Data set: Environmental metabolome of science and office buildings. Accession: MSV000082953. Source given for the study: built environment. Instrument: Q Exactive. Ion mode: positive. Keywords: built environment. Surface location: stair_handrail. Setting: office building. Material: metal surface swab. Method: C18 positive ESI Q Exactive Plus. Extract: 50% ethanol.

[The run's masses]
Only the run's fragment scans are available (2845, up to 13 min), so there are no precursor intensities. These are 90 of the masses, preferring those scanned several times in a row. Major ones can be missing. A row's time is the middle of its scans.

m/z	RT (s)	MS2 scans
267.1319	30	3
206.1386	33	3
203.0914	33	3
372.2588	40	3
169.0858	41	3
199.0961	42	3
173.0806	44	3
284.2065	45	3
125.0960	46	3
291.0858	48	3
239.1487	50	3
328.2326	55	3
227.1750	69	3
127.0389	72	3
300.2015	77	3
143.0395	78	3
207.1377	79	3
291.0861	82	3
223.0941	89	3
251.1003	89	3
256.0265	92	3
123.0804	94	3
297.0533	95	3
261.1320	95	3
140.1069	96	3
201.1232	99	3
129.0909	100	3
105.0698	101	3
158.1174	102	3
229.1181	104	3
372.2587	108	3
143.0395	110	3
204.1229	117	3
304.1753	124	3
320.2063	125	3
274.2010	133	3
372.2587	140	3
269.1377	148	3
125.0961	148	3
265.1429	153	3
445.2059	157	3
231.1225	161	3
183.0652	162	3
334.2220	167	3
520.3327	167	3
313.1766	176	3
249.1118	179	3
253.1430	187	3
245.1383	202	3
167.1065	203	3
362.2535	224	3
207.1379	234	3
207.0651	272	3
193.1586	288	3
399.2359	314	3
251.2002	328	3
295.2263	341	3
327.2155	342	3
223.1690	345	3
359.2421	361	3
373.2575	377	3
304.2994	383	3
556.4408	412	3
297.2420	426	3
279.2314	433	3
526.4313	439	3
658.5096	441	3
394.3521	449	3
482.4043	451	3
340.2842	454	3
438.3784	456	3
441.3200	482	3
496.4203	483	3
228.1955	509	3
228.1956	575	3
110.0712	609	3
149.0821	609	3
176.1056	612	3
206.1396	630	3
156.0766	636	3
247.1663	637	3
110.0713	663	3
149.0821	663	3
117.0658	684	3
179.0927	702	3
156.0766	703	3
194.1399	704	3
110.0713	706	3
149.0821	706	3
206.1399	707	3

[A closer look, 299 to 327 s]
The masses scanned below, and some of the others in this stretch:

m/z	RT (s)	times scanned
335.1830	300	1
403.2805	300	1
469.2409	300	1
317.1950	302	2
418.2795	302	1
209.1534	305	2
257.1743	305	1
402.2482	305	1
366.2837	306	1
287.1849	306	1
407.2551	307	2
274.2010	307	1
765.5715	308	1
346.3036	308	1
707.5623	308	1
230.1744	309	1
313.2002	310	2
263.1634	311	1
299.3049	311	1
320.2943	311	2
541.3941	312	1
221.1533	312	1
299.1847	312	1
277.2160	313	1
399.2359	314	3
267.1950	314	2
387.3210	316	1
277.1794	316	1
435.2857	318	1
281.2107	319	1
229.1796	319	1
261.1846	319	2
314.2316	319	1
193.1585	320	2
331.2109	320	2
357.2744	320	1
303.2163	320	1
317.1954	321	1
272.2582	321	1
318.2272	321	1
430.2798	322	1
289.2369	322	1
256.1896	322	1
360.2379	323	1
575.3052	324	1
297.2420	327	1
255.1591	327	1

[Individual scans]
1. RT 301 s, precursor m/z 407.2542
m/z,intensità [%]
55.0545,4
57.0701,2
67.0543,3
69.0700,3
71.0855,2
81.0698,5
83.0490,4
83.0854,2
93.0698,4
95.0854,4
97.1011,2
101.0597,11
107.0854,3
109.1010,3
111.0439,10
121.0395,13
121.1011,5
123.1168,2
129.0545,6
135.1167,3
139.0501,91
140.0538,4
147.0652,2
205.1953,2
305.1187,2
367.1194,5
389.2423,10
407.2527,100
Likely formula C22H34N2O5 ([M+H]+, ion C22H35N2O5+). This scan alone may not settle the call. (p = 0.75).
Ranked candidates for C22H34N2O5 [M+H]+: 0.13 O=C(O)CCCCCCCCCCCCCCC(=O)Nc1ncccc1C(=O)O (in silico); 0.87 something else
Peaks: 55.0545 C4H7+; 81.0698 C6H9+; 93.0698 C7H9+; 101.0597 C5H9O2+; 111.0439 C6H7O2+; 121.0395 C6H5N2O+; 121.1011 C9H13+; 129.0545 C6H9O3+; 139.0501 C6H7N2O2+; 389.2423 C22H33N2O4+ loss of H2O; 407.2527 C22H35N2O5+ precursor

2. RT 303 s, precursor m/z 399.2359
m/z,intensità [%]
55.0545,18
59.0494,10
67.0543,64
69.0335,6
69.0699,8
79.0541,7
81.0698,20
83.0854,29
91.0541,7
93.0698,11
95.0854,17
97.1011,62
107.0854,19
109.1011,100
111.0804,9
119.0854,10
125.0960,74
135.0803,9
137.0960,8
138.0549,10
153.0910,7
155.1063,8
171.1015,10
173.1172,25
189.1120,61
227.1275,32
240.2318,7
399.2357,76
Likely formula C21H34O7 ([M+H]+, ion C21H35O7+). This scan alone may not settle the call. (p = 0.78).
Peaks: 55.0545 C4H7+; 59.0494 C3H7O+; 67.0543 C5H7+; 69.0335 C4H5O+; 69.0699 C5H9+; 79.0541 C6H7+; 81.0698 C6H9+; 83.0854 C6H11+; 91.0541 C7H7+; 93.0698 C7H9+; 95.0854 C7H11+; 97.1011 C7H13+; 107.0854 C8H11+; 109.1011 C8H13+; 111.0804 C7H11O+; 119.0854 C9H11+; 125.0960 C8H13O+; 135.0803 C9H11O+; 137.0960 C9H13O+; 153.0910 C9H13O2+; 155.1063 C9H15O2+; 171.1015 C9H15O3+; 173.1172 C9H17O3+; 189.1120 C9H17O4+; 227.1275 C12H19O4+ loss of C9H16O3; 399.2357 C21H35O7+ precursor

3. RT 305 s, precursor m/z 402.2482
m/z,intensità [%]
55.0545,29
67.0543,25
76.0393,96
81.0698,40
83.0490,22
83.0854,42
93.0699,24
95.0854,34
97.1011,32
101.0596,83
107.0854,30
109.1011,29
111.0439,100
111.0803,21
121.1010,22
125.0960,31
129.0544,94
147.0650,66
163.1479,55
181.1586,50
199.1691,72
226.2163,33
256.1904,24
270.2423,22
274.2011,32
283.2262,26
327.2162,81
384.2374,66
Likely formula C20H35NO7 ([M+H]+, ion C20H36NO7+). (p = 1.00). Class: Carboxylic acids and derivatives.
Ranked candidates for C20H35NO7 [M+H]+: 0.18 O=C(O)CCCCC(=O)OCCCCCCCCCCCC(=O)NCC(=O)O (in silico); 0.82 something else
Peaks: 55.0545 C4H7+; 67.0543 C5H7+; 76.0393 C2H6NO2+; 81.0698 C6H9+; 83.0490 C5H7O+; 83.0854 C6H11+; 93.0699 C7H9+; 95.0854 C7H11+; 97.1011 C7H13+; 101.0596 C5H9O2+; 107.0854 C8H11+; 109.1011 C8H13+; 111.0439 C6H7O2+; 111.0803 C7H11O+; 121.1010 C9H13+; 125.0960 C8H13O+; 129.0544 C6H9O3+; 147.0650 C6H11O4+; 163.1479 C12H19+; 181.1586 C12H21O+; 199.1691 C12H23O2+; 226.2163 C14H28NO+ loss of C6H8O6; 256.1904 C14H26NO3+ loss of C6H10O4; 270.2423 C16H32NO2+ loss of C4H4O5; 274.2011 C14H28NO4+ loss of C6H8O3; 283.2262 C17H31O3+ loss of C3H5NO4; 327.2162 C18H31O5+ loss of C2H5NO2; 384.2374 C20H34NO6+ loss of H2O

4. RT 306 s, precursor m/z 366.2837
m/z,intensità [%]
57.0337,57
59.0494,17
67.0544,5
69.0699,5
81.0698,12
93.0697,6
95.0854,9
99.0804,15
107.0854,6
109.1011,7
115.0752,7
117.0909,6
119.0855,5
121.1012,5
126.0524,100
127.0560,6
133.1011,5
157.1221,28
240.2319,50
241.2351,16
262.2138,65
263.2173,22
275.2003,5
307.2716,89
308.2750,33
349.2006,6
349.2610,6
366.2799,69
Tentative composition C18H40NO6+. This scan alone may not settle the call.

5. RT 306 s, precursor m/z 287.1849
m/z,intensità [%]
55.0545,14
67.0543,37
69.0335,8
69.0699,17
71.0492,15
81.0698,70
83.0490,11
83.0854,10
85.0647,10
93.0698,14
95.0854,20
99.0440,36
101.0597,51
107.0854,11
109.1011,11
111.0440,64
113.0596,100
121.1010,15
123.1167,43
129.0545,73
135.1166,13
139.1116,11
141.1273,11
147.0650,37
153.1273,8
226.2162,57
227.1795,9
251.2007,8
Composition C15H27O5+; not identified further. (p = 0.93).
Peaks: 55.0545 C4H7+; 67.0543 C5H7+; 69.0335 C4H5O+; 69.0699 C5H9+; 71.0492 C4H7O+; 81.0698 C6H9+; 83.0490 C5H7O+; 83.0854 C6H11+; 85.0647 C5H9O+; 93.0698 C7H9+ loss of C8H18O5; 95.0854 C7H11+ loss of C8H16O5; 99.0440 C5H7O2+ loss of C10H20O3; 101.0597 C5H9O2+ loss of C10H18O3; 107.0854 C8H11+ loss of C7H16O5; 109.1011 C8H13+ loss of C7H14O5; 111.0440 C6H7O2+ loss of C9H20O3; 113.0596 C6H9O2+ loss of C9H18O3; 121.1010 C9H13+ loss of C6H14O5; 123.1167 C9H15+ loss of C6H12O5; 129.0545 C6H9O3+ loss of C9H18O2; 135.1166 C10H15+ loss of C5H12O5; 139.1116 C9H15O+ loss of C6H12O4; 141.1273 C9H17O+ loss of C6H10O4; 147.0650 C6H11O4+ loss of C9H16O; 153.1273 C10H17O+ loss of C5H10O4

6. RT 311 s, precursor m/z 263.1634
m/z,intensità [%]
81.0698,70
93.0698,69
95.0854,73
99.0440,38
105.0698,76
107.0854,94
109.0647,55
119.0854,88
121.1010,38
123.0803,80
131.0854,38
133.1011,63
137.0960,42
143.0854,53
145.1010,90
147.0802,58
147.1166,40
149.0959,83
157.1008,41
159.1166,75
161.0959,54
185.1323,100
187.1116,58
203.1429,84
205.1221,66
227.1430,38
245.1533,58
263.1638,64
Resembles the [M+H-2H2O]+ spectrum of Dihydroartemisinin (CC1CCC2C(C)C(O)OC3OC4(C)CCC1C32OO4, m/z 249.1485); the precursor differs by +CH2. (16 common, 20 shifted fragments) Ion formula C16H23O3+. Probably one more CH2 (methylated form or homolog); the site is not known. The scaffold is a hypothesis.
Peaks: 81.0698 C6H9+ loss of C10H14O3; 93.0698 C7H9+ loss of C9H14O3; 95.0854 C7H11+ loss of C9H12O3; 105.0698 C8H9+ loss of C8H14O3; 107.0854 C8H11+ loss of C8H12O3; 109.0647 C7H9O+ loss of C9H14O2; 119.0854 C9H11+ loss of C7H12O3; 121.1010 C9H13+ loss of C7H10O3; 123.0803 C8H11O+ loss of C8H12O2; 131.0854 C10H11+ loss of C6H12O3; 133.1011 C10H13+ loss of C6H10O3; 137.0960 C9H13O+ loss of C7H10O2; 143.0854 C11H11+ loss of C5H12O3; 145.1010 C11H13+ loss of C5H10O3; 147.0802 C10H11O+ loss of C6H12O2; 147.1166 C11H15+ loss of C5H8O3; 149.0959 C10H13O+ loss of C6H10O2; 157.1008 C12H13+ loss of C4H10O3; 159.1166 C12H15+ loss of C4H8O3; 161.0959 C11H13O+ loss of C5H10O2; 185.1323 C14H17+ loss of C2H6O3; 187.1116 C13H15O+ loss of C3H8O2; 203.1429 C14H19O+ loss of C2H4O2; 205.1221 C13H17O2+ loss of C3H6O; 227.1430 C16H19O+ loss of 2 H2O; 245.1533 C16H21O2+ loss of H2O; 263.1638 C16H23O3+ precursor

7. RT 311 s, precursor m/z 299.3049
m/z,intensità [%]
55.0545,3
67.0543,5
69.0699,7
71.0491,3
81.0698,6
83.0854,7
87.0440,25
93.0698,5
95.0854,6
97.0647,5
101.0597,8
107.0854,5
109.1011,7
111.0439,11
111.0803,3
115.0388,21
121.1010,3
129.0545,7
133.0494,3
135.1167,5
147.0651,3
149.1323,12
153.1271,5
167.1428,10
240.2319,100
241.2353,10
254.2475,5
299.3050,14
Likely formula C18H39N2O ([M]+, ion C18H39N2O+). (p = 0.93).
Ranked candidates for C18H39N2O [M]+: 0.43 3-(dodecanoylamino)propyl-trimethylazanium, CCCCCCCCCCCC(=O)NCCC[N+](C)(C)C; 0.57 something else
Peaks: 67.0543 C5H7+; 69.0699 C5H9+; 81.0698 C6H9+; 83.0854 C6H11+; 93.0698 C7H9+; 95.0854 C7H11+; 97.0647 C6H9O+; 107.0854 C8H11+; 109.1011 C8H13+; 135.1167 C10H15+; 149.1323 C11H17+; 153.1271 C10H17O+; 240.2319 C15H30NO+ loss of C3H9N; 254.2475 C16H32NO+ loss of C2H7N; 299.3050 C18H39N2O+ precursor

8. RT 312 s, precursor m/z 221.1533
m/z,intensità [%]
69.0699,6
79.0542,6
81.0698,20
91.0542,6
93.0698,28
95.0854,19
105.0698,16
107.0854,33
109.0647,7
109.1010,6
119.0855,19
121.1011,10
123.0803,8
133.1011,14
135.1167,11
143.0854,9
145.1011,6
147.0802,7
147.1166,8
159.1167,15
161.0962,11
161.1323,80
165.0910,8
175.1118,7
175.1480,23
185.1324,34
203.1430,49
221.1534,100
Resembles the [M+H-H2O]+ spectrum of Walleminone (C=C1CC(O)C(O)C(C)C(=O)CC2C1CC2(C)C, m/z 235.1693); the precursor differs by -CH2. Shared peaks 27, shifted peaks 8. That gives C14H21O2+. Treat the relationship as a lead only.
Peaks: 69.0699 C5H9+ loss of C9H12O2; 79.0542 C6H7+ loss of C8H14O2; 81.0698 C6H9+ loss of C8H12O2; 91.0542 C7H7+ loss of C7H14O2; 93.0698 C7H9+ loss of C7H12O2; 95.0854 C7H11+ loss of C7H10O2; 105.0698 C8H9+ loss of C6H12O2; 107.0854 C8H11+ loss of C6H10O2; 109.0647 C7H9O+ loss of C7H12O; 109.1010 C8H13+ loss of C6H8O2; 119.0855 C9H11+ loss of C5H10O2; 121.1011 C9H13+ loss of C5H8O2; 123.0803 C8H11O+ loss of C6H10O; 133.1011 C10H13+ loss of C4H8O2; 135.1167 C10H15+ loss of C4H6O2; 143.0854 C11H11+; 145.1011 C11H13+ loss of C3H8O2; 147.0802 C10H11O+ loss of C4H10O; 147.1166 C11H15+ loss of C3H6O2; 159.1167 C12H15+ loss of C2H6O2; 161.0962 C11H13O+ loss of C3H8O; 161.1323 C12H17+ loss of C2H4O2; 165.0910 C10H13O2+ loss of C4H8; 175.1118 C12H15O+ loss of C2H6O; 175.1480 C13H19+ loss of CH2O2; 185.1324 C14H17+ loss of 2 H2O; 203.1430 C14H19O+ loss of H2O; 221.1534 C14H21O2+ precursor

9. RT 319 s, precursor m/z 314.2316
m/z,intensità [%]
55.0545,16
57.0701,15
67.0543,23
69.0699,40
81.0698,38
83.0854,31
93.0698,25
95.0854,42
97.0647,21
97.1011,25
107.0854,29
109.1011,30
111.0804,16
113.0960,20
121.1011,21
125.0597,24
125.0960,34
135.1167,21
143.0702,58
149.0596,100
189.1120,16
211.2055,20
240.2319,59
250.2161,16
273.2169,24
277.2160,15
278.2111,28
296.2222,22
Tentative composition C17H32NO4+. (p = 0.88).
Peaks: 55.0545 C4H7+; 57.0701 C4H9+; 67.0543 C5H7+; 69.0699 C5H9+; 81.0698 C6H9+; 83.0854 C6H11+; 93.0698 C7H9+; 95.0854 C7H11+; 97.0647 C6H9O+; 97.1011 C7H13+; 107.0854 C8H11+; 109.1011 C8H13+; 111.0804 C7H11O+; 113.0960 C7H13O+; 121.1011 C9H13+ loss of C8H19NO4; 125.0597 C7H9O2+ loss of C10H23NO2; 125.0960 C8H13O+ loss of C9H19NO3; 135.1167 C10H15+ loss of C7H17NO4; 143.0702 C7H11O3+ loss of C10H21NO; 149.0596 C9H9O2+; 189.1120 C9H17O4+ loss of C8H15N; 211.2055 C14H27O+ loss of C3H5NO3; 240.2319 C15H30NO+ loss of C2H2O3; 250.2161 C16H28NO+ loss of CH2O2 + H2O; 278.2111 C17H28NO2+ loss of 2 H2O; 296.2222 C17H30NO3+ loss of H2O

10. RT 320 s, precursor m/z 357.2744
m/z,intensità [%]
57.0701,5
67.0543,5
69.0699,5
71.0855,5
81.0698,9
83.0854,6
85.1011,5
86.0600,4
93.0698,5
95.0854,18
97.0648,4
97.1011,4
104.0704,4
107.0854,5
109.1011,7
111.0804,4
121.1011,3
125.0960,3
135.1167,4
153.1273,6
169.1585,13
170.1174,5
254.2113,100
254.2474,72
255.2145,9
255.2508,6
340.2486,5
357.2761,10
Tentative composition C19H37N2O4+. (p = 0.76).
Peaks: 57.0701 C4H9+; 67.0543 C5H7+; 69.0699 C5H9+; 71.0855 C5H11+; 81.0698 C6H9+; 83.0854 C6H11+; 85.1011 C6H13+; 93.0698 C7H9+; 95.0854 C7H11+; 97.0648 C6H9O+; 104.0704 C4H10NO2+; 107.0854 C8H11+; 109.1011 C8H13+; 135.1167 C10H15+; 153.1273 C10H17O+; 169.1585 C11H21O+ loss of C8H16N2O3; 170.1174 C9H16NO2+ loss of C10H21NO2; 254.2113 C15H28NO2+ loss of C4H9NO2; 254.2474 C16H32NO+ loss of C3H5NO3; 340.2486 C19H34NO4+ loss of NH3; 357.2761 C19H37N2O4+ precursor

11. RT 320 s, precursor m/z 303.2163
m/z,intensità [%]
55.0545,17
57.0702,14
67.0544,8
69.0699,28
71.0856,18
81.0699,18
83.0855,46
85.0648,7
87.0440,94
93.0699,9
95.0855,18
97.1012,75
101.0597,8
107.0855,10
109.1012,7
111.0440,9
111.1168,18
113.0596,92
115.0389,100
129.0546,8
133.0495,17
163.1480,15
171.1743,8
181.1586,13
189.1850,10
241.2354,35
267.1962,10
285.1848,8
Likely formula C16H30O5 ([M+H]+, ion C16H31O5+). (p = 0.91).
Peaks: 55.0545 C4H7+; 57.0702 C4H9+; 67.0544 C5H7+; 69.0699 C5H9+; 71.0856 C5H11+; 81.0699 C6H9+; 83.0855 C6H11+; 85.0648 C5H9O+; 87.0440 C4H7O2+; 93.0699 C7H9+; 95.0855 C7H11+; 97.1012 C7H13+; 101.0597 C5H9O2+; 107.0855 C8H11+; 109.1012 C8H13+ loss of C8H18O5; 111.0440 C6H7O2+; 111.1168 C8H15+ loss of C8H16O5; 113.0596 C6H9O2+ loss of C10H22O3; 115.0389 C5H7O3+ loss of C11H24O2; 129.0546 C6H9O3+ loss of C10H22O2; 133.0495 C5H9O4+ loss of C11H22O; 163.1480 C12H19+; 171.1743 C11H23O+ loss of C5H8O4; 181.1586 C12H21O+ loss of C4H10O4; 189.1850 C11H25O2+ loss of C5H6O3; 267.1962 C16H27O3+ loss of 2 H2O

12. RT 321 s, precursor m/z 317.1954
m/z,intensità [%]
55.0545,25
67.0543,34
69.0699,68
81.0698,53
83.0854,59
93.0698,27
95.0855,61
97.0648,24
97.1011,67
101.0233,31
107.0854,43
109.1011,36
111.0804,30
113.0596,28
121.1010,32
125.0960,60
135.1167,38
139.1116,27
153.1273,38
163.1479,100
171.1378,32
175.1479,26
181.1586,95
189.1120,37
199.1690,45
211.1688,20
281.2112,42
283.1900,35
Likely formula C16H28O6 ([M+H]+, ion C16H29O6+). (p = 0.93). Class: Fatty Acyls.
Ranked candidates for C16H28O6 [M+H]+: 0.20 12-(3-carboxypropanoyloxy)dodecanoic acid, O=C(O)CCCCCCCCCCCOC(=O)CCC(=O)O; 0.80 something else
Peaks: 55.0545 C4H7+; 67.0543 C5H7+; 69.0699 C5H9+; 81.0698 C6H9+; 83.0854 C6H11+; 93.0698 C7H9+; 95.0855 C7H11+; 97.0648 C6H9O+; 97.1011 C7H13+; 101.0233 C4H5O3+; 107.0854 C8H11+; 109.1011 C8H13+; 111.0804 C7H11O+; 113.0596 C6H9O2+; 121.1010 C9H13+ loss of C7H16O6; 125.0960 C8H13O+ loss of C8H16O5; 135.1167 C10H15+ loss of C6H14O6; 139.1116 C9H15O+ loss of C7H14O5; 153.1273 C10H17O+ loss of C6H12O5; 163.1479 C12H19+ loss of C4H10O6; 171.1378 C10H19O2+ loss of C6H10O4; 175.1479 C13H19+; 181.1586 C12H21O+ loss of C4H8O5; 189.1120 C9H17O4+ loss of C7H12O2; 199.1690 C12H23O2+ loss of C4H6O4; 211.1688 C13H23O2+ loss of C3H6O4

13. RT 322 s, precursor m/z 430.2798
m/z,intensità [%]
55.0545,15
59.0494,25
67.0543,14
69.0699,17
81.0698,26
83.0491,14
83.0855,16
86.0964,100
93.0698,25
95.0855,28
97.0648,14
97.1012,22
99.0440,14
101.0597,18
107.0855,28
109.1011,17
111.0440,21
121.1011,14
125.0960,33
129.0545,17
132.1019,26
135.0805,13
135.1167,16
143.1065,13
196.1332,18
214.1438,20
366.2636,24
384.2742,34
Likely formula C22H39NO7 ([M+H]+, ion C22H40NO7+). (p = 0.84).
Peaks: 55.0545 C4H7+; 59.0494 C3H7O+; 67.0543 C5H7+; 69.0699 C5H9+; 81.0698 C6H9+; 83.0491 C5H7O+; 83.0855 C6H11+; 86.0964 C5H12N+; 93.0698 C7H9+; 95.0855 C7H11+; 97.0648 C6H9O+; 97.1012 C7H13+; 99.0440 C5H7O2+; 101.0597 C5H9O2+; 107.0855 C8H11+; 109.1011 C8H13+; 111.0440 C6H7O2+; 121.1011 C9H13+; 125.0960 C8H13O+; 129.0545 C6H9O3+; 132.1019 C6H14NO2+; 135.0805 C9H11O+; 135.1167 C10H15+; 143.1065 C8H15O2+; 196.1332 C11H18NO2+; 214.1438 C11H20NO3+; 366.2636 C21H36NO4+ loss of CH2O2 + H2O; 384.2742 C21H38NO5+ loss of CH2O2

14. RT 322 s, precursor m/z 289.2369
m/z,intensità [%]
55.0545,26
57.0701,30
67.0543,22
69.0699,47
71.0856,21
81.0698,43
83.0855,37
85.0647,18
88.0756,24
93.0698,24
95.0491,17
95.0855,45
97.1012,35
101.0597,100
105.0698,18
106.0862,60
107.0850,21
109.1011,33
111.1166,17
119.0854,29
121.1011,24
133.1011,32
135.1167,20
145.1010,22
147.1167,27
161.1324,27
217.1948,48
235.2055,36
Likely formula C16H32O4 ([M+H]+, ion C16H33O4+). (p = 0.96).
Peaks: 55.0545 C4H7+; 57.0701 C4H9+; 67.0543 C5H7+; 69.0699 C5H9+; 71.0856 C5H11+; 81.0698 C6H9+; 83.0855 C6H11+; 85.0647 C5H9O+; 93.0698 C7H9+; 95.0491 C6H7O+; 95.0855 C7H11+; 97.1012 C7H13+ loss of C9H20O4; 101.0597 C5H9O2+ loss of C11H24O2; 105.0698 C8H9+; 107.0850 C8H11+; 109.1011 C8H13+; 111.1166 C8H15+ loss of C8H18O4; 119.0854 C9H11+; 121.1011 C9H13+; 133.1011 C10H13+; 135.1167 C10H15+; 145.1010 C11H13+; 147.1167 C11H15+; 217.1948 C16H25+; 235.2055 C16H27O+ loss of 3 H2O

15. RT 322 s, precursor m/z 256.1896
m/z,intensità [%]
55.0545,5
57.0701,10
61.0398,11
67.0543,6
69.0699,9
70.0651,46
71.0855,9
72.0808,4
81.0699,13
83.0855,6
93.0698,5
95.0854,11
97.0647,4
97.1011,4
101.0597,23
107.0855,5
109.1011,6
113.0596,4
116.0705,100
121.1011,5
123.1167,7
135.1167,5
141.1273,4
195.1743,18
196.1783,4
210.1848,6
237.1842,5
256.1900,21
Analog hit: Leu-C9:0 | CCCCCCCCC(=O)NC(CC(C)C)C(=O)O | [M+H]+ | delta -16.0313 | -CH4. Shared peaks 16, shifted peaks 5. So [M+H]+ of C14H25NO3. The scaffold is a hypothesis.
Peaks: 67.0543 C5H7+ loss of C9H19NO3; 70.0651 C4H8N+ loss of C10H18O3; 81.0699 C6H9+ loss of C8H17NO3; 83.0855 C6H11+ loss of C8H15NO3; 93.0698 C7H9+ loss of C7H17NO3; 95.0854 C7H11+ loss of C7H15NO3; 97.0647 C6H9O+ loss of C8H17NO2; 97.1011 C7H13+ loss of C7H13NO3; 107.0855 C8H11+ loss of C6H15NO3; 109.1011 C8H13+ loss of C6H13NO3; 116.0705 C5H10NO2+ loss of C9H16O; 121.1011 C9H13+ loss of C5H13NO3; 123.1167 C9H15+ loss of C5H11NO3; 135.1167 C10H15+ loss of C4H11NO3; 141.1273 C9H17O+ loss of C5H9NO2; 195.1743 C13H23O+ loss of CH3NO2; 210.1848 C13H24NO+ loss of CH2O2; 256.1900 C14H26NO3+ precursor

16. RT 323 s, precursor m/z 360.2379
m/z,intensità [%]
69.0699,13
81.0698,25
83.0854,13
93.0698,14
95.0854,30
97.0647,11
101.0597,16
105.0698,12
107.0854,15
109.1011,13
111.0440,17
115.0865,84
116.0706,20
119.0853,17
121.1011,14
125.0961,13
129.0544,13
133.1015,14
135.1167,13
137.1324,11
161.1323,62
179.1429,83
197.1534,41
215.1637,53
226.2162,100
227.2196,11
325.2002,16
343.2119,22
Tentative composition C18H34NO6+. (p = 0.83).
Peaks: 69.0699 C5H9+; 81.0698 C6H9+; 83.0854 C6H11+; 93.0698 C7H9+; 95.0854 C7H11+; 97.0647 C6H9O+; 101.0597 C5H9O2+; 105.0698 C8H9+; 107.0854 C8H11+; 109.1011 C8H13+; 111.0440 C6H7O2+; 119.0853 C9H11+; 121.1011 C9H13+; 125.0961 C8H13O+; 129.0544 C6H9O3+; 133.1015 C10H13+; 135.1167 C10H15+; 137.1324 C10H17+; 161.1323 C12H17+; 179.1429 C12H19O+ loss of C6H15NO5; 197.1534 C12H21O2+ loss of C6H13NO4; 215.1637 C12H23O3+ loss of C6H11NO3; 226.2162 C14H28NO+ loss of C4H6O5; 325.2002 C18H29O5+ loss of H2O + NH3; 343.2119 C18H31O6+ loss of NH3

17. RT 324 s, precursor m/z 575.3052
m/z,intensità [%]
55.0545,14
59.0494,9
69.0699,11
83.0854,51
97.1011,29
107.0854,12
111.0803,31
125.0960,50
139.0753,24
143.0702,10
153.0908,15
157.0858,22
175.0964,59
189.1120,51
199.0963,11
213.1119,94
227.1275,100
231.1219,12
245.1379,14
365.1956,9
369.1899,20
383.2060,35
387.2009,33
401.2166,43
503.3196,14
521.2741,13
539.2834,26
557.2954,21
Composition C28H47O12+; not identified further. (p = 1.00). Class: Glycerolipids.
Peaks: 55.0545 C4H7+; 59.0494 C3H7O+; 69.0699 C5H9+; 83.0854 C6H11+; 97.1011 C7H13+; 107.0854 C8H11+; 111.0803 C7H11O+; 125.0960 C8H13O+; 139.0753 C8H11O2+; 143.0702 C7H11O3+; 153.0908 C9H13O2+; 157.0858 C8H13O3+; 175.0964 C8H15O4+; 189.1120 C9H17O4+; 199.0963 C10H15O4+; 213.1119 C11H17O4+; 227.1275 C12H19O4+; 231.1219 C11H19O5+; 245.1379 C12H21O5+; 365.1956 C20H29O6+; 369.1899 C19H29O7+; 383.2060 C20H31O7+ loss of C8H16O5; 387.2009 C19H31O8+ loss of C9H16O4; 401.2166 C20H33O8+ loss of C8H14O4; 503.3196 C26H47O9+ loss of C2O3; 521.2741 C28H41O9+ loss of 3 H2O; 539.2834 C28H43O10+ loss of 2 H2O; 557.2954 C28H45O11+ loss of H2O

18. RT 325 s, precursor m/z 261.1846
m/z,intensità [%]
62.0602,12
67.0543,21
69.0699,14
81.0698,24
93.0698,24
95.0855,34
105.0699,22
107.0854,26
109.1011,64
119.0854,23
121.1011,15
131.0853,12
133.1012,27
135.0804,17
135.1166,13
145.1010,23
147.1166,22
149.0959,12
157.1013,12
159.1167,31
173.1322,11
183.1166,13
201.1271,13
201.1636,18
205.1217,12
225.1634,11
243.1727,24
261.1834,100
Composition C17H25O2+; not identified further. (p = 1.00).
Peaks: 67.0543 C5H7+ loss of C12H18O2; 69.0699 C5H9+ loss of C12H16O2; 81.0698 C6H9+ loss of C11H16O2; 93.0698 C7H9+ loss of C10H16O2; 95.0855 C7H11+ loss of C10H14O2; 105.0699 C8H9+ loss of C9H16O2; 107.0854 C8H11+ loss of C9H14O2; 109.1011 C8H13+ loss of C9H12O2; 119.0854 C9H11+ loss of C8H14O2; 121.1011 C9H13+ loss of C8H12O2; 131.0853 C10H11+ loss of C7H14O2; 133.1012 C10H13+ loss of C7H12O2; 135.0804 C9H11O+ loss of C8H14O; 135.1166 C10H15+ loss of C7H10O2; 145.1010 C11H13+ loss of C6H12O2; 147.1166 C11H15+ loss of C6H10O2; 149.0959 C10H13O+ loss of C7H12O; 157.1013 C12H13+ loss of C5H12O2; 159.1167 C12H15+ loss of C5H10O2; 173.1322 C13H17+ loss of C4H8O2; 183.1166 C14H15+; 201.1271 C14H17O+ loss of C3H8O; 201.1636 C15H21+ loss of C2H4O2; 205.1217 C13H17O2+ loss of C4H8; 225.1634 C17H21+ loss of 2 H2O; 261.1834 C17H25O2+ precursor

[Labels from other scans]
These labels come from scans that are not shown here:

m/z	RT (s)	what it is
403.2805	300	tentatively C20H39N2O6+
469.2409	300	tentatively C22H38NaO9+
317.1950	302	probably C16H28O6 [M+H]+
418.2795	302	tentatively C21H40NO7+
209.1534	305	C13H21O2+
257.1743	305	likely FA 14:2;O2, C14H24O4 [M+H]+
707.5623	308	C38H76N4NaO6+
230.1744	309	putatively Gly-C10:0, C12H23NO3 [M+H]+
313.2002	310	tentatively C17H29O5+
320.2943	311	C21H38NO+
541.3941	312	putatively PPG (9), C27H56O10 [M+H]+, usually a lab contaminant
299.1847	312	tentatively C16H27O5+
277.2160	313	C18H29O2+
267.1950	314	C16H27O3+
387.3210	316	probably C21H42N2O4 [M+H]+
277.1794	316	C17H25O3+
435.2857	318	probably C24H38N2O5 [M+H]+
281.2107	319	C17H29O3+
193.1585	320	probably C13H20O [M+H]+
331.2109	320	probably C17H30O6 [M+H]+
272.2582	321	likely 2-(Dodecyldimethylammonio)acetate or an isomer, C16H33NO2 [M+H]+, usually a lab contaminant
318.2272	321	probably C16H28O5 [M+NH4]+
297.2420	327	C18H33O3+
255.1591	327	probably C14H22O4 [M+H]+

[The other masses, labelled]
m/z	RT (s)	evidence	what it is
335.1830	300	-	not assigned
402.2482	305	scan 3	probably C20H35NO7 [M+H]+
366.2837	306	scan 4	tentatively C18H40NO6+
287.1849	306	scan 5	C15H27O5+
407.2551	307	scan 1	probably C22H34N2O5 [M+H]+
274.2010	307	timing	probably [M+NH4]+ of the molecule that gives 257.1743 (likely FA 14:2;O2)
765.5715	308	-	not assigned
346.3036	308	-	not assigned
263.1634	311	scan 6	C16H23O3+
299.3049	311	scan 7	probably C18H39N2O [M]+
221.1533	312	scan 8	C14H21O2+
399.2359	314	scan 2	probably C21H34O7 [M+H]+
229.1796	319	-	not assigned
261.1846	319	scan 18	C17H25O2+
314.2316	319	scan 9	tentatively C17H32NO4+
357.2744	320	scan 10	tentatively C19H37N2O4+
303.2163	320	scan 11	probably C16H30O5 [M+H]+
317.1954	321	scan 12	probably C16H28O6 [M+H]+
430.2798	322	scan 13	probably C22H39NO7 [M+H]+
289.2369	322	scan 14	probably C16H32O4 [M+H]+
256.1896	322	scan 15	probably C14H25NO3 [M+H]+
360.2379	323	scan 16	tentatively C18H34NO6+
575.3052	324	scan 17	C28H47O12+

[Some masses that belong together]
- At 305 s, 2 masses probably come from one molecule, likely FA 14:2;O2 (C14H24O4): 257.1743 [M+H]+ and 274.2010 [M+NH4]+.